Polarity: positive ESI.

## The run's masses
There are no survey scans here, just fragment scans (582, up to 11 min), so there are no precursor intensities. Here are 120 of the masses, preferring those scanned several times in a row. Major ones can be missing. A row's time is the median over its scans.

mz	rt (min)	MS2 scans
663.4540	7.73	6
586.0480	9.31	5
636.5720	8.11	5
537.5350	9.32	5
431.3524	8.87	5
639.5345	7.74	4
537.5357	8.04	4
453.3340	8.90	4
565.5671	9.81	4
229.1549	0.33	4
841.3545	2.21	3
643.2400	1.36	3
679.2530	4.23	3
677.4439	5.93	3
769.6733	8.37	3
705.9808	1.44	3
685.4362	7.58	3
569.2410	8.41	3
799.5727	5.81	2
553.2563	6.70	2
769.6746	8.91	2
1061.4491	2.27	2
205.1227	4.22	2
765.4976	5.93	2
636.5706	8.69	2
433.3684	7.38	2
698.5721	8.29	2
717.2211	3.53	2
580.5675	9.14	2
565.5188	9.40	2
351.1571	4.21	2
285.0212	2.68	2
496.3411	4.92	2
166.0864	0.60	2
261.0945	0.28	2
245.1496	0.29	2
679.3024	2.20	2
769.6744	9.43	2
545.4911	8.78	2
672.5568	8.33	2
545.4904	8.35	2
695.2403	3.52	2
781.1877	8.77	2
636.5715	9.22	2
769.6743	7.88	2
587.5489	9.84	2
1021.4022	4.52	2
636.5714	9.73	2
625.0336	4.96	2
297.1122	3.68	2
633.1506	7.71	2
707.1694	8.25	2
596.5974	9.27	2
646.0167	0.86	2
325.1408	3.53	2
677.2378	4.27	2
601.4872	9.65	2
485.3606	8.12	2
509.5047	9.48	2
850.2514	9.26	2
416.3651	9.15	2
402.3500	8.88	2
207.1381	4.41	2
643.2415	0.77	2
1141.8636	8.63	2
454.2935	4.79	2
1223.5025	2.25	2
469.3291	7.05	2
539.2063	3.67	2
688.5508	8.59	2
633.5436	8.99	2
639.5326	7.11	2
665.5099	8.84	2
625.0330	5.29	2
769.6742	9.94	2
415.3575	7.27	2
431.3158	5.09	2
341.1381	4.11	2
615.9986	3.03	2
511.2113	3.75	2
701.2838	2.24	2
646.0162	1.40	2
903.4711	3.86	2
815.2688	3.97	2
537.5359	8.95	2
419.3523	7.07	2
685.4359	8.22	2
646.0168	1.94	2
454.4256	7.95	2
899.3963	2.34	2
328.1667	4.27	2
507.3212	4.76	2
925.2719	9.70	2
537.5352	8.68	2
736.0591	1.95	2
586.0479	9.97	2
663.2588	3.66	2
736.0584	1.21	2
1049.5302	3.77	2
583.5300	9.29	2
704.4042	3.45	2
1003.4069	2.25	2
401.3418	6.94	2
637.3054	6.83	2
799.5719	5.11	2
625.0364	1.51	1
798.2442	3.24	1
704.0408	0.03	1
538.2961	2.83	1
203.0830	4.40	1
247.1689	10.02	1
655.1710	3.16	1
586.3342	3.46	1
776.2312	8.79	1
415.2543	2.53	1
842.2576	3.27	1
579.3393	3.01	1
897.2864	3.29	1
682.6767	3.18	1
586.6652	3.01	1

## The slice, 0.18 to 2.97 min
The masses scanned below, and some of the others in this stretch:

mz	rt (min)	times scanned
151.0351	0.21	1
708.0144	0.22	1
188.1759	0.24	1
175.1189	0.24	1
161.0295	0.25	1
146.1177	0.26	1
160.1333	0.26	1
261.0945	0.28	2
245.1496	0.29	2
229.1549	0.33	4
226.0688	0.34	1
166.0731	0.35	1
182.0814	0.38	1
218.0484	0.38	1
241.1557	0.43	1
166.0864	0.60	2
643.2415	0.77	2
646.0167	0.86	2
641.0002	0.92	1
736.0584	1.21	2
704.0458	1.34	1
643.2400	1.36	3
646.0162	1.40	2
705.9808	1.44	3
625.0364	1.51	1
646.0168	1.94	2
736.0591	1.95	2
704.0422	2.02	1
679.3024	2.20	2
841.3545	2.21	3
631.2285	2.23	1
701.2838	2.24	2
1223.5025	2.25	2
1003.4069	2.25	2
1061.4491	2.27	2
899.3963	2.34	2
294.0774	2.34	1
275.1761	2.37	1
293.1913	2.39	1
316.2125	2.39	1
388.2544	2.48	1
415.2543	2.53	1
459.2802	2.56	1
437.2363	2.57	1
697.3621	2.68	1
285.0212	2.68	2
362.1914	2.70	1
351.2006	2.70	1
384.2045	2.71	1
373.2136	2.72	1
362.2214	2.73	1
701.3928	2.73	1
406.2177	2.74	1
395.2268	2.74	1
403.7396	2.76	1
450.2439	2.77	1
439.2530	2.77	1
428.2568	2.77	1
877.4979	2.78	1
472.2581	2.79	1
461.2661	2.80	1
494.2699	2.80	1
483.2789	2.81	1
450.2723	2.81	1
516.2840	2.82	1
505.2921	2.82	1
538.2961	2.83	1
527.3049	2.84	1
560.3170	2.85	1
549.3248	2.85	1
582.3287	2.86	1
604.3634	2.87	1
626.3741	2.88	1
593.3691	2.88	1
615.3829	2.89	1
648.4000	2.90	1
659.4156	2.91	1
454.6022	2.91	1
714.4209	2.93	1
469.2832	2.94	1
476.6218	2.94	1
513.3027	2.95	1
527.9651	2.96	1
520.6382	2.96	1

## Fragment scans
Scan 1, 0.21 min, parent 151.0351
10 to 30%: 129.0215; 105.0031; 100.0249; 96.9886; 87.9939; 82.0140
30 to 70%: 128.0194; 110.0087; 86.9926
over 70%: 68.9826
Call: Reads as magnesium adduct ion (MgC5H7N2O2+). Estimated probability 0.53.

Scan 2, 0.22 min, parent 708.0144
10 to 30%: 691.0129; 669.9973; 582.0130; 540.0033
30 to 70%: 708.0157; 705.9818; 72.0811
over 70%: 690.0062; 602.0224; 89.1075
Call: Best formula C22H17BrF3N7O12 as [M+H]+; not identified further.
Peaks:
708.0157 precursor
691.0129 C22H17BrF3N7O11+•
690.0062 C22H16BrF3N7O11+ loss of H2O
89.1075 C4H13N2+
72.0811 C4H10N+

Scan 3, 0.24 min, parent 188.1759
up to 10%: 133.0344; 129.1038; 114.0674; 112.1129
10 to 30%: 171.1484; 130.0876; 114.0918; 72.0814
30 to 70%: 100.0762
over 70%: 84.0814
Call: Likely formula C9H21N3O ([M+H]+, ion C9H22N3O+). Estimated probability 0.98.
Candidates for C9H21N3O [M+H]+, with the chance of each:
0.22 N1-Acetylspermidine, CC(=O)NCCCNCCCCN
0.09 N8-Acetylspermidine, CC(=O)NCCCCNCCCN
0.69 not listed
Peaks:
171.1484 C9H19N2O+ loss of NH3
114.0918 C6H12NO+ loss of C3H10N2
112.1129 C7H14N+ loss of C2H8N2O
100.0762 C5H10NO+ loss of C4H12N2
84.0814 C5H10N+
72.0814 C4H10N+

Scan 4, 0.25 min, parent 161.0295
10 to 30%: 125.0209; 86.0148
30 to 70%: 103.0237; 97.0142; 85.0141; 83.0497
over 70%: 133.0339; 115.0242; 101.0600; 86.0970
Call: Losses from the precursor: CO to 133.0339, CH2O2 to 115.0242, CH2O2 + H2O to 97.0142.

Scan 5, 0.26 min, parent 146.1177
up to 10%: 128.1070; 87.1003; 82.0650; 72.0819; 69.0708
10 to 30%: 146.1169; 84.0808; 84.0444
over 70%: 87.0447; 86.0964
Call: Composition C7H16NO2+; not identified further. Estimated probability 1.00.
Peaks:
146.1169 precursor
128.1070 C7H14NO+ loss of H2O
87.0447 C4H7O2+ loss of C3H9N
86.0964 C5H12N+ loss of C2H4O2
84.0808 C5H10N+ loss of C2H6O2
84.0444 C4H6NO+
82.0650 C5H8N+
69.0708 C5H9+ loss of C2H7NO2

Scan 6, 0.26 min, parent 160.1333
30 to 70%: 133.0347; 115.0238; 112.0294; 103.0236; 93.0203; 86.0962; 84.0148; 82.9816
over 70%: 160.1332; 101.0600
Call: Composition C8H18NO2+; not identified further. Much of the strong signal is not assigned to this ion.

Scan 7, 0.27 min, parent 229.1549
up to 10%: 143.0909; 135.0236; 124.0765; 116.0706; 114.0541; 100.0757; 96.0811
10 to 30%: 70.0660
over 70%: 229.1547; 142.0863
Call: [M]+ of C11H21N2O3; best candidate, uncertain: Tmap, CC(C(=O)N1CCCC1C(=O)[O-])[N+](C)(C)C. Estimated probability 0.65. Likely class: Carboxylic acids and derivatives. This scan alone may not settle the call.
Candidates for C11H20N2O3 [M]+, with the chance of each:
0.65 Tmap, CC(C(=O)N1CCCC1C(=O)[O-])[N+](C)(C)C
0.35 not listed
Peaks:
229.1547 precursor
142.0863 C7H12NO2+ loss of C4H9NO
124.0765 C7H10NO+
116.0706 C5H10NO2+
100.0757 C5H10NO+
96.0811 C6H10N+
70.0660 C4H8N+

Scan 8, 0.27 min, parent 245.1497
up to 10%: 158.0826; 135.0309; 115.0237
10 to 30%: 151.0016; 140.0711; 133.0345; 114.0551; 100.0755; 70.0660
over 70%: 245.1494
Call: Ion formula probably C11H21N2O4+.

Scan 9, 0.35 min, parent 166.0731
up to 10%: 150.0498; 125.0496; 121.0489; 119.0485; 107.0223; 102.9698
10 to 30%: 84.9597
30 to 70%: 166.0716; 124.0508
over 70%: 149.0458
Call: Formula candidates: C6H8N5O+, score 0.87. Top candidate: [M+H]+ of C6H7N5O. If C6H8N5O+: fragment formulas: 149.0458 C6H5N4O+, 124.0508 C5H6N3O+. Losses from the precursor: NH3 to 149.0458.

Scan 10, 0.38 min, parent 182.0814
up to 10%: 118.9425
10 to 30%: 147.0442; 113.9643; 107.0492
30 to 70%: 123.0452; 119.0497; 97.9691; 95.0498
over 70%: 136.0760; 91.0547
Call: [M+H]+ of C9H11NO3, probably Tyrosine, NC(Cc1ccc(O)cc1)C(=O)O. Estimated probability 0.88. Likely class: Carboxylic acids and derivatives.
Candidates for C9H11NO3 [M+H]+, with the chance of each:
0.88 Tyrosine, NC(Cc1ccc(O)cc1)C(=O)O
0.12 not listed
Peaks:
147.0442 C9H7O2+ loss of H2O + NH3
136.0760 C8H10NO+ tyrosine immonium
119.0497 C8H7O+ loss of CH5NO2
107.0492 C7H7O+ hydroxybenzyl
95.0498 C6H7O+ (*c1ccc(O)cc1)
91.0547 C7H7+ benzyl/tropylium

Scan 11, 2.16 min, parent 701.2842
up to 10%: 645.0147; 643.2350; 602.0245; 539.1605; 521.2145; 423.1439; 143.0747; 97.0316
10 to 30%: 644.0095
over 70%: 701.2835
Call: Ion formula probably C27H50NaO19+. Another ion of the same compound would help confirm this.

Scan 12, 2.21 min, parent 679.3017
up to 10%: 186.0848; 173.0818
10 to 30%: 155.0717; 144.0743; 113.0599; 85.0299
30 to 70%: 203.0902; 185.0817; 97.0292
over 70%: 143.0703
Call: Likely formula C27H50O19 ([M+H]+, ion C27H51O19+). Estimated probability 0.83.
Peaks:
185.0817 C9H13O4+
173.0818 C8H13O4+
143.0703 C7H11O3+
113.0599 C6H9O2+
97.0292 C5H5O2+

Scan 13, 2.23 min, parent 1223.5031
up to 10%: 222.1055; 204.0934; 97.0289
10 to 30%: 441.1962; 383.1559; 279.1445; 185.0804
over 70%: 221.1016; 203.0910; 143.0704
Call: Low-mass fragments fit 143.0704 C7H11O3+, 97.0289 C5H5O2+.

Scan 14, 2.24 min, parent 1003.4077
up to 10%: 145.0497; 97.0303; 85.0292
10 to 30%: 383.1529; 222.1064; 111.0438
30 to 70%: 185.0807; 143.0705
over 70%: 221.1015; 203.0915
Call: Low-mass fragments fit 145.0497 C6H9O4+, 143.0705 C7H11O3+, 85.0292 C4H5O2+.

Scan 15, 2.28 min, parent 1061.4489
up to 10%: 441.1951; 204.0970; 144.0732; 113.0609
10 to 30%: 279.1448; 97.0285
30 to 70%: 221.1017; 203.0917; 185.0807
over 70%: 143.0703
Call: Low-mass fragments fit 143.0703 C7H11O3+, 97.0285 C5H5O2+.

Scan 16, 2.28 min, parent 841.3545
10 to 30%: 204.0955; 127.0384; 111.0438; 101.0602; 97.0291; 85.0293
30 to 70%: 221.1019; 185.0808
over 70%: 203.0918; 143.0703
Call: Low-mass fragments fit 143.0703 C7H11O3+, 101.0602 C5H9O2+, 97.0291 C5H5O2+.

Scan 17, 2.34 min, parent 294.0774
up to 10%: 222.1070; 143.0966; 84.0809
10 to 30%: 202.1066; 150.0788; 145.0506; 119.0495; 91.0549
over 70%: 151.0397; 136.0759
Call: Low-mass fragments fit 136.0759 C8H10NO+, 91.0549 C7H7+, 84.0809 C5H10N+.

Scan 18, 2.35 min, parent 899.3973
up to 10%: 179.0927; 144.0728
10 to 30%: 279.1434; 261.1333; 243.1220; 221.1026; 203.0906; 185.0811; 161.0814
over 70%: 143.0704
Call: Low-mass fragments fit 143.0704 C7H11O3+.

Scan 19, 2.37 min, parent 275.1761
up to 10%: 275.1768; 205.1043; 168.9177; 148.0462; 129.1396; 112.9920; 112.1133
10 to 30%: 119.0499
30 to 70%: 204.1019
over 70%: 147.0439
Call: [M+H]+ of C16H22N2O2, probably O=C(C=Cc1ccc(O)cc1)NCCCN1CCCC1. Estimated probability 0.74. Likely class: Cinnamic acids and derivatives.
Candidates for C16H22N2O2 [M+H]+, with the chance of each:
0.74 O=C(C=Cc1ccc(O)cc1)NCCCN1CCCC1
0.26 not listed
Peaks:
275.1768 precursor
204.1019 C12H14NO2+ (*CCCNC(=O)C=Cc1ccc(O)cc1)
147.0439 C9H7O2+ coumaroyl acylium
129.1396 C7H17N2+ (*NCCCN1CCCC1)
119.0499 C8H7O+ (*C=Cc1ccc(O)cc1)

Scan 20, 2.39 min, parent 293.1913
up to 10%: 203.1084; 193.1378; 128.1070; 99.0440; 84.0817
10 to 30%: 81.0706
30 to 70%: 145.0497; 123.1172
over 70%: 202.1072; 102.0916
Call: Low-mass fragments fit 128.1070 C7H14NO+, 123.1172 C9H15+, 102.0916 C5H12NO+, 81.0706 C6H9+.

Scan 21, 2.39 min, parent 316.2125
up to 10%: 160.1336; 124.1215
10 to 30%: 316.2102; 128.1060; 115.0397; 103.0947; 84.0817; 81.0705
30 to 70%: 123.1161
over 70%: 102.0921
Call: Likely formula C16H29NO5 ([M+H]+, ion C16H30NO5+). This scan alone may not settle the call. Estimated probability 0.74.
Candidates for C16H29NO5 [M+H]+, with the chance of each:
0.17 COC(=O)CCC(=O)OCCN1C(C)(C)CC(O)CC1(C)C
0.83 not listed
Peaks:
316.2102 precursor
160.1336 C8H18NO2+
123.1161 C9H15+
115.0397 C5H7O3+
102.0921 C5H12NO+
84.0817 C5H10N+
81.0705 C6H9+

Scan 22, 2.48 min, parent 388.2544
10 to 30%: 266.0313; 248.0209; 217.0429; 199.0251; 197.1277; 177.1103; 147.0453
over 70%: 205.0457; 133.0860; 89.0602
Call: Ion formula probably C16H38NO9+.

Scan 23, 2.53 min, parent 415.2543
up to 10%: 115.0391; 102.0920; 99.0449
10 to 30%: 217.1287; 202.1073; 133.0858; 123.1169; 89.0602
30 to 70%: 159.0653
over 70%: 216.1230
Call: Composition C18H39O10+; not identified further. Much of the strong signal is not assigned to this ion.

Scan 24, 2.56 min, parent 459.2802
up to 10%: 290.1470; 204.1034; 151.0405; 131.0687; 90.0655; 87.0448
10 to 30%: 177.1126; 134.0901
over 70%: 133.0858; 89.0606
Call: [M+H]+ of C20H42O11, probably decaethylene glycol, OCCOCCOCCOCCOCCOCCOCCOCCOCCOCCO. This scan alone may not settle the call. Estimated probability 0.76.
Candidates for C20H42O11 [M+H]+, with the chance of each:
0.76 decaethylene glycol, OCCOCCOCCOCCOCCOCCOCCOCCOCCOCCO
0.24 not listed
Peaks:
177.1126 C8H17O4+ (*CCOCCOCCOCCO)
133.0858 C6H13O3+ (*CCOCCOCCO)
89.0606 C4H9O2+ (*CCOCCO)
87.0448 C4H7O2+

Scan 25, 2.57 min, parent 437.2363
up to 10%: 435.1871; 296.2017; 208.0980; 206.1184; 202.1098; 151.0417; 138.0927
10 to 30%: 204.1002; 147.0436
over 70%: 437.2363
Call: Ion formula probably C18H38NaO10+. Another ion of the same compound would help confirm this.

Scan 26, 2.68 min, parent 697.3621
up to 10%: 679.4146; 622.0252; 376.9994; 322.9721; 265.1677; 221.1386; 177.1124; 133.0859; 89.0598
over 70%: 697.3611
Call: Low-mass fragments fit 133.0859 C6H13O3+, 89.0598 C4H9O2+.

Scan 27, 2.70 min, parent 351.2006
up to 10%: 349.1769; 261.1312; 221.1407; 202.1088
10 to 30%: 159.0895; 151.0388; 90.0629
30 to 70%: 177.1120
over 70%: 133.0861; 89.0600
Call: Formula candidates: C16H31O8+, score 0.24. Low-mass fragments fit 133.0861 C6H13O3+, 89.0600 C4H9O2+.

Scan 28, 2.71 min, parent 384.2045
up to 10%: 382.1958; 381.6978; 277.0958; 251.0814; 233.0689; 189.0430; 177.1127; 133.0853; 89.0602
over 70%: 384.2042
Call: Low-mass fragments fit 89.0602 C4H9O2+.

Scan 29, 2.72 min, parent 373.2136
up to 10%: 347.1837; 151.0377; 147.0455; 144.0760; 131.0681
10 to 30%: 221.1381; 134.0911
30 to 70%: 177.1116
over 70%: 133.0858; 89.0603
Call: Reads as magnesium adduct ion (MgC17H35NO4S+). Estimated probability 0.54.

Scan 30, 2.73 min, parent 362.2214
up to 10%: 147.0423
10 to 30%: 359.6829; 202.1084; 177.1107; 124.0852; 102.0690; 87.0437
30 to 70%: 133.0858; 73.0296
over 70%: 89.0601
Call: Low-mass fragments fit 89.0601 C4H9O2+, 87.0437 C4H7O2+.

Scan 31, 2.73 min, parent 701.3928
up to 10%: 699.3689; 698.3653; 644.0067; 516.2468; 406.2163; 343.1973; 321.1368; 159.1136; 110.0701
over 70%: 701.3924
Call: Composition C30H62NaO16+; not identified further. Another ion of the same compound would help confirm this.

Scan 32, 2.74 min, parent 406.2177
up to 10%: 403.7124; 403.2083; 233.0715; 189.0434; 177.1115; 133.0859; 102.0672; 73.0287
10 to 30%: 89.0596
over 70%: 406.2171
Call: Low-mass fragments fit 133.0859 C6H13O3+, 89.0596 C4H9O2+, 73.0287 C3H5O2+.

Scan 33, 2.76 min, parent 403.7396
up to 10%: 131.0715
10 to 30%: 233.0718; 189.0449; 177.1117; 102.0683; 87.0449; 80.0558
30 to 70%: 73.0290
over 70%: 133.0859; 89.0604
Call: Low-mass fragments fit 133.0859 C6H13O3+, 89.0604 C4H9O2+, 73.0290 C3H5O2+.

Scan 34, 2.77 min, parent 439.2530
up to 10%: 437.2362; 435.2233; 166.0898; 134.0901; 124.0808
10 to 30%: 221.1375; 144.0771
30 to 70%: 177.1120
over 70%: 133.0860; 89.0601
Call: Low-mass fragments fit 144.0771 C5H10N3O2+, 133.0860 C6H13O3+, 89.0601 C4H9O2+.

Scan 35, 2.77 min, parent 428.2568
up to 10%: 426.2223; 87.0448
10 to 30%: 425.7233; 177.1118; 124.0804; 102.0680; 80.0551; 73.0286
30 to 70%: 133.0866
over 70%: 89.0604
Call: Formula candidates: C22H39NO5P+, score 0.49. Low-mass fragments fit 133.0866 C6H13O3+, 89.0604 C4H9O2+, 87.0448 C4H7O2+, 73.0286 C3H5O2+.

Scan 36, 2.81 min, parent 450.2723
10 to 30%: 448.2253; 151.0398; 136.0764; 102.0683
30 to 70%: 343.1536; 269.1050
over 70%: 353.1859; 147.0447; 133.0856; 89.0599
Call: Low-mass fragments fit 136.0764 C8H10NO+, 89.0599 C4H9O2+.

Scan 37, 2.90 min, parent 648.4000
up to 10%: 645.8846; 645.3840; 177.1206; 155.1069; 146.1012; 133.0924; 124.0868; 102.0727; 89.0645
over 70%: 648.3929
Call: Low-mass fragments fit 155.1069 C9H15O2+, 124.0868 C6H10N3+.

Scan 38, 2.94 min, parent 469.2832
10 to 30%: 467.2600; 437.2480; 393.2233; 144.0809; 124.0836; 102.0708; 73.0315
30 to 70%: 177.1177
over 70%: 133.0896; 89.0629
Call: Low-mass fragments fit 144.0809 C10H10N+.

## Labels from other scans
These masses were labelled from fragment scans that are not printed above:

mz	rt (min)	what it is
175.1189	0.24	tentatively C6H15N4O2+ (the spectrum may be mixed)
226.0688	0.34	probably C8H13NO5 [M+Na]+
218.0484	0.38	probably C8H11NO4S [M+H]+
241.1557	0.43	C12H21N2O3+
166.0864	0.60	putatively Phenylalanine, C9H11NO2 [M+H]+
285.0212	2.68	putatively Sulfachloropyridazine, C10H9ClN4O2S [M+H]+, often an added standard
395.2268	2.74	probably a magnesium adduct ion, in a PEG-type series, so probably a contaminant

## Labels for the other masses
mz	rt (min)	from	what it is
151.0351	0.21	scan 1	probably a magnesium adduct ion
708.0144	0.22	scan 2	probably C22H17BrF3N7O12 [M+H]+
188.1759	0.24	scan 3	probably C9H21N3O [M+H]+
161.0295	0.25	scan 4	not assigned
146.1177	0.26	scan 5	C7H16NO2+
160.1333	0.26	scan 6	probably C8H18NO2+ (the spectrum may be mixed)
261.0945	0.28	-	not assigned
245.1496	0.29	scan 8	tentatively C11H21N2O4+
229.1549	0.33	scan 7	tentatively Tmap, C11H21N2O3 [M]+
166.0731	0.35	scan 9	not assigned
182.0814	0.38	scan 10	likely Tyrosine, C9H11NO3 [M+H]+
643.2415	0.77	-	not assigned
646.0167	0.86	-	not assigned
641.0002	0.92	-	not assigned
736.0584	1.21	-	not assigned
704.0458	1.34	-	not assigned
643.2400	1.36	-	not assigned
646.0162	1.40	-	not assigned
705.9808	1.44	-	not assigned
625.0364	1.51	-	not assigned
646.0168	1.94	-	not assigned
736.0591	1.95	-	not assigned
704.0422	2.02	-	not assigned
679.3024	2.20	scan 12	probably C27H50O19 [M+H]+
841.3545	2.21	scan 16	not assigned
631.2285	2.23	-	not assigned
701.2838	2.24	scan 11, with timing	probably [M+Na]+ of the molecule that gives 679.3024 (C27H50O19)
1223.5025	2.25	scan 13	not assigned
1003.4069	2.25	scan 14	not assigned
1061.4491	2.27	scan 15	not assigned
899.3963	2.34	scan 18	not assigned
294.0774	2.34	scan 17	not assigned
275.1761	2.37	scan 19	likely O=C(C=Cc1ccc(O)cc1)NCCCN1CCCC1, C16H22N2O2 [M+H]+
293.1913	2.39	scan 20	not assigned
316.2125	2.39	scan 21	probably C16H29NO5 [M+H]+
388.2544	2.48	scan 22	tentatively C16H38NO9+
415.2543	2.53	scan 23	probably C18H39O10+ (the spectrum may be mixed)
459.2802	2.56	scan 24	likely decaethylene glycol, C20H42O11 [M+H]+, usually a lab contaminant
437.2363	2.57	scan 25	tentatively C18H38NaO10+
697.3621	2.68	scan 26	not assigned
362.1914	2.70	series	likely an ethoxylated polymer, one of a series 44.026 Da apart in neutral mass
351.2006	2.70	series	likely an ethoxylated polymer, one of a series 44.026 Da apart in neutral mass
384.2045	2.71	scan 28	not assigned
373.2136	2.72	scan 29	probably a magnesium adduct ion, in a PEG-type series, so probably a contaminant
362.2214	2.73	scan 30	not assigned
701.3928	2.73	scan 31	probably C30H62NaO16+
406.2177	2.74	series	likely an ethoxylated polymer, one of a series 44.026 Da apart in neutral mass
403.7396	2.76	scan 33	not assigned
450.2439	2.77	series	likely an ethoxylated polymer, one of a series 44.026 Da apart in neutral mass
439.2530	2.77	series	likely an ethoxylated polymer, one of a series 44.026 Da apart in neutral mass
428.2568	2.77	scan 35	not assigned
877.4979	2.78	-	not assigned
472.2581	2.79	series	likely an ethoxylated polymer, one of a series 44.026 Da apart in neutral mass
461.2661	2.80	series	likely an ethoxylated polymer, one of a series 44.026 Da apart in neutral mass
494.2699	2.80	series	likely an ethoxylated polymer, one of a series 44.026 Da apart in neutral mass
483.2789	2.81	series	likely an ethoxylated polymer, one of a series 44.026 Da apart in neutral mass
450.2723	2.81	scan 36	not assigned
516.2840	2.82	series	likely an ethoxylated polymer, one of a series 44.026 Da apart in neutral mass
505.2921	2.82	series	likely an ethoxylated polymer, one of a series 44.026 Da apart in neutral mass
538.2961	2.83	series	likely an ethoxylated polymer, one of a series 44.026 Da apart in neutral mass
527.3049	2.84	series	likely an ethoxylated polymer, one of a series 44.026 Da apart in neutral mass
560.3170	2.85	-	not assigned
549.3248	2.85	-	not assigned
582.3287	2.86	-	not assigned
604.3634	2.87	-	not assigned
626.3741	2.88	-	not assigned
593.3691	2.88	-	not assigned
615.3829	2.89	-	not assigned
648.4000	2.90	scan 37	not assigned
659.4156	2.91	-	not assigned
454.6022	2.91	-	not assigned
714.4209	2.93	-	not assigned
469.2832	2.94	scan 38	not assigned
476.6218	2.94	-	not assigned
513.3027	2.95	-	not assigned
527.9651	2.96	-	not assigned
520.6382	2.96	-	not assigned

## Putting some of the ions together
- At 2.20 min, 2 masses probably come from one molecule, C27H50O19: 679.3024 [M+H]+ and 701.2838 [M+Na]+.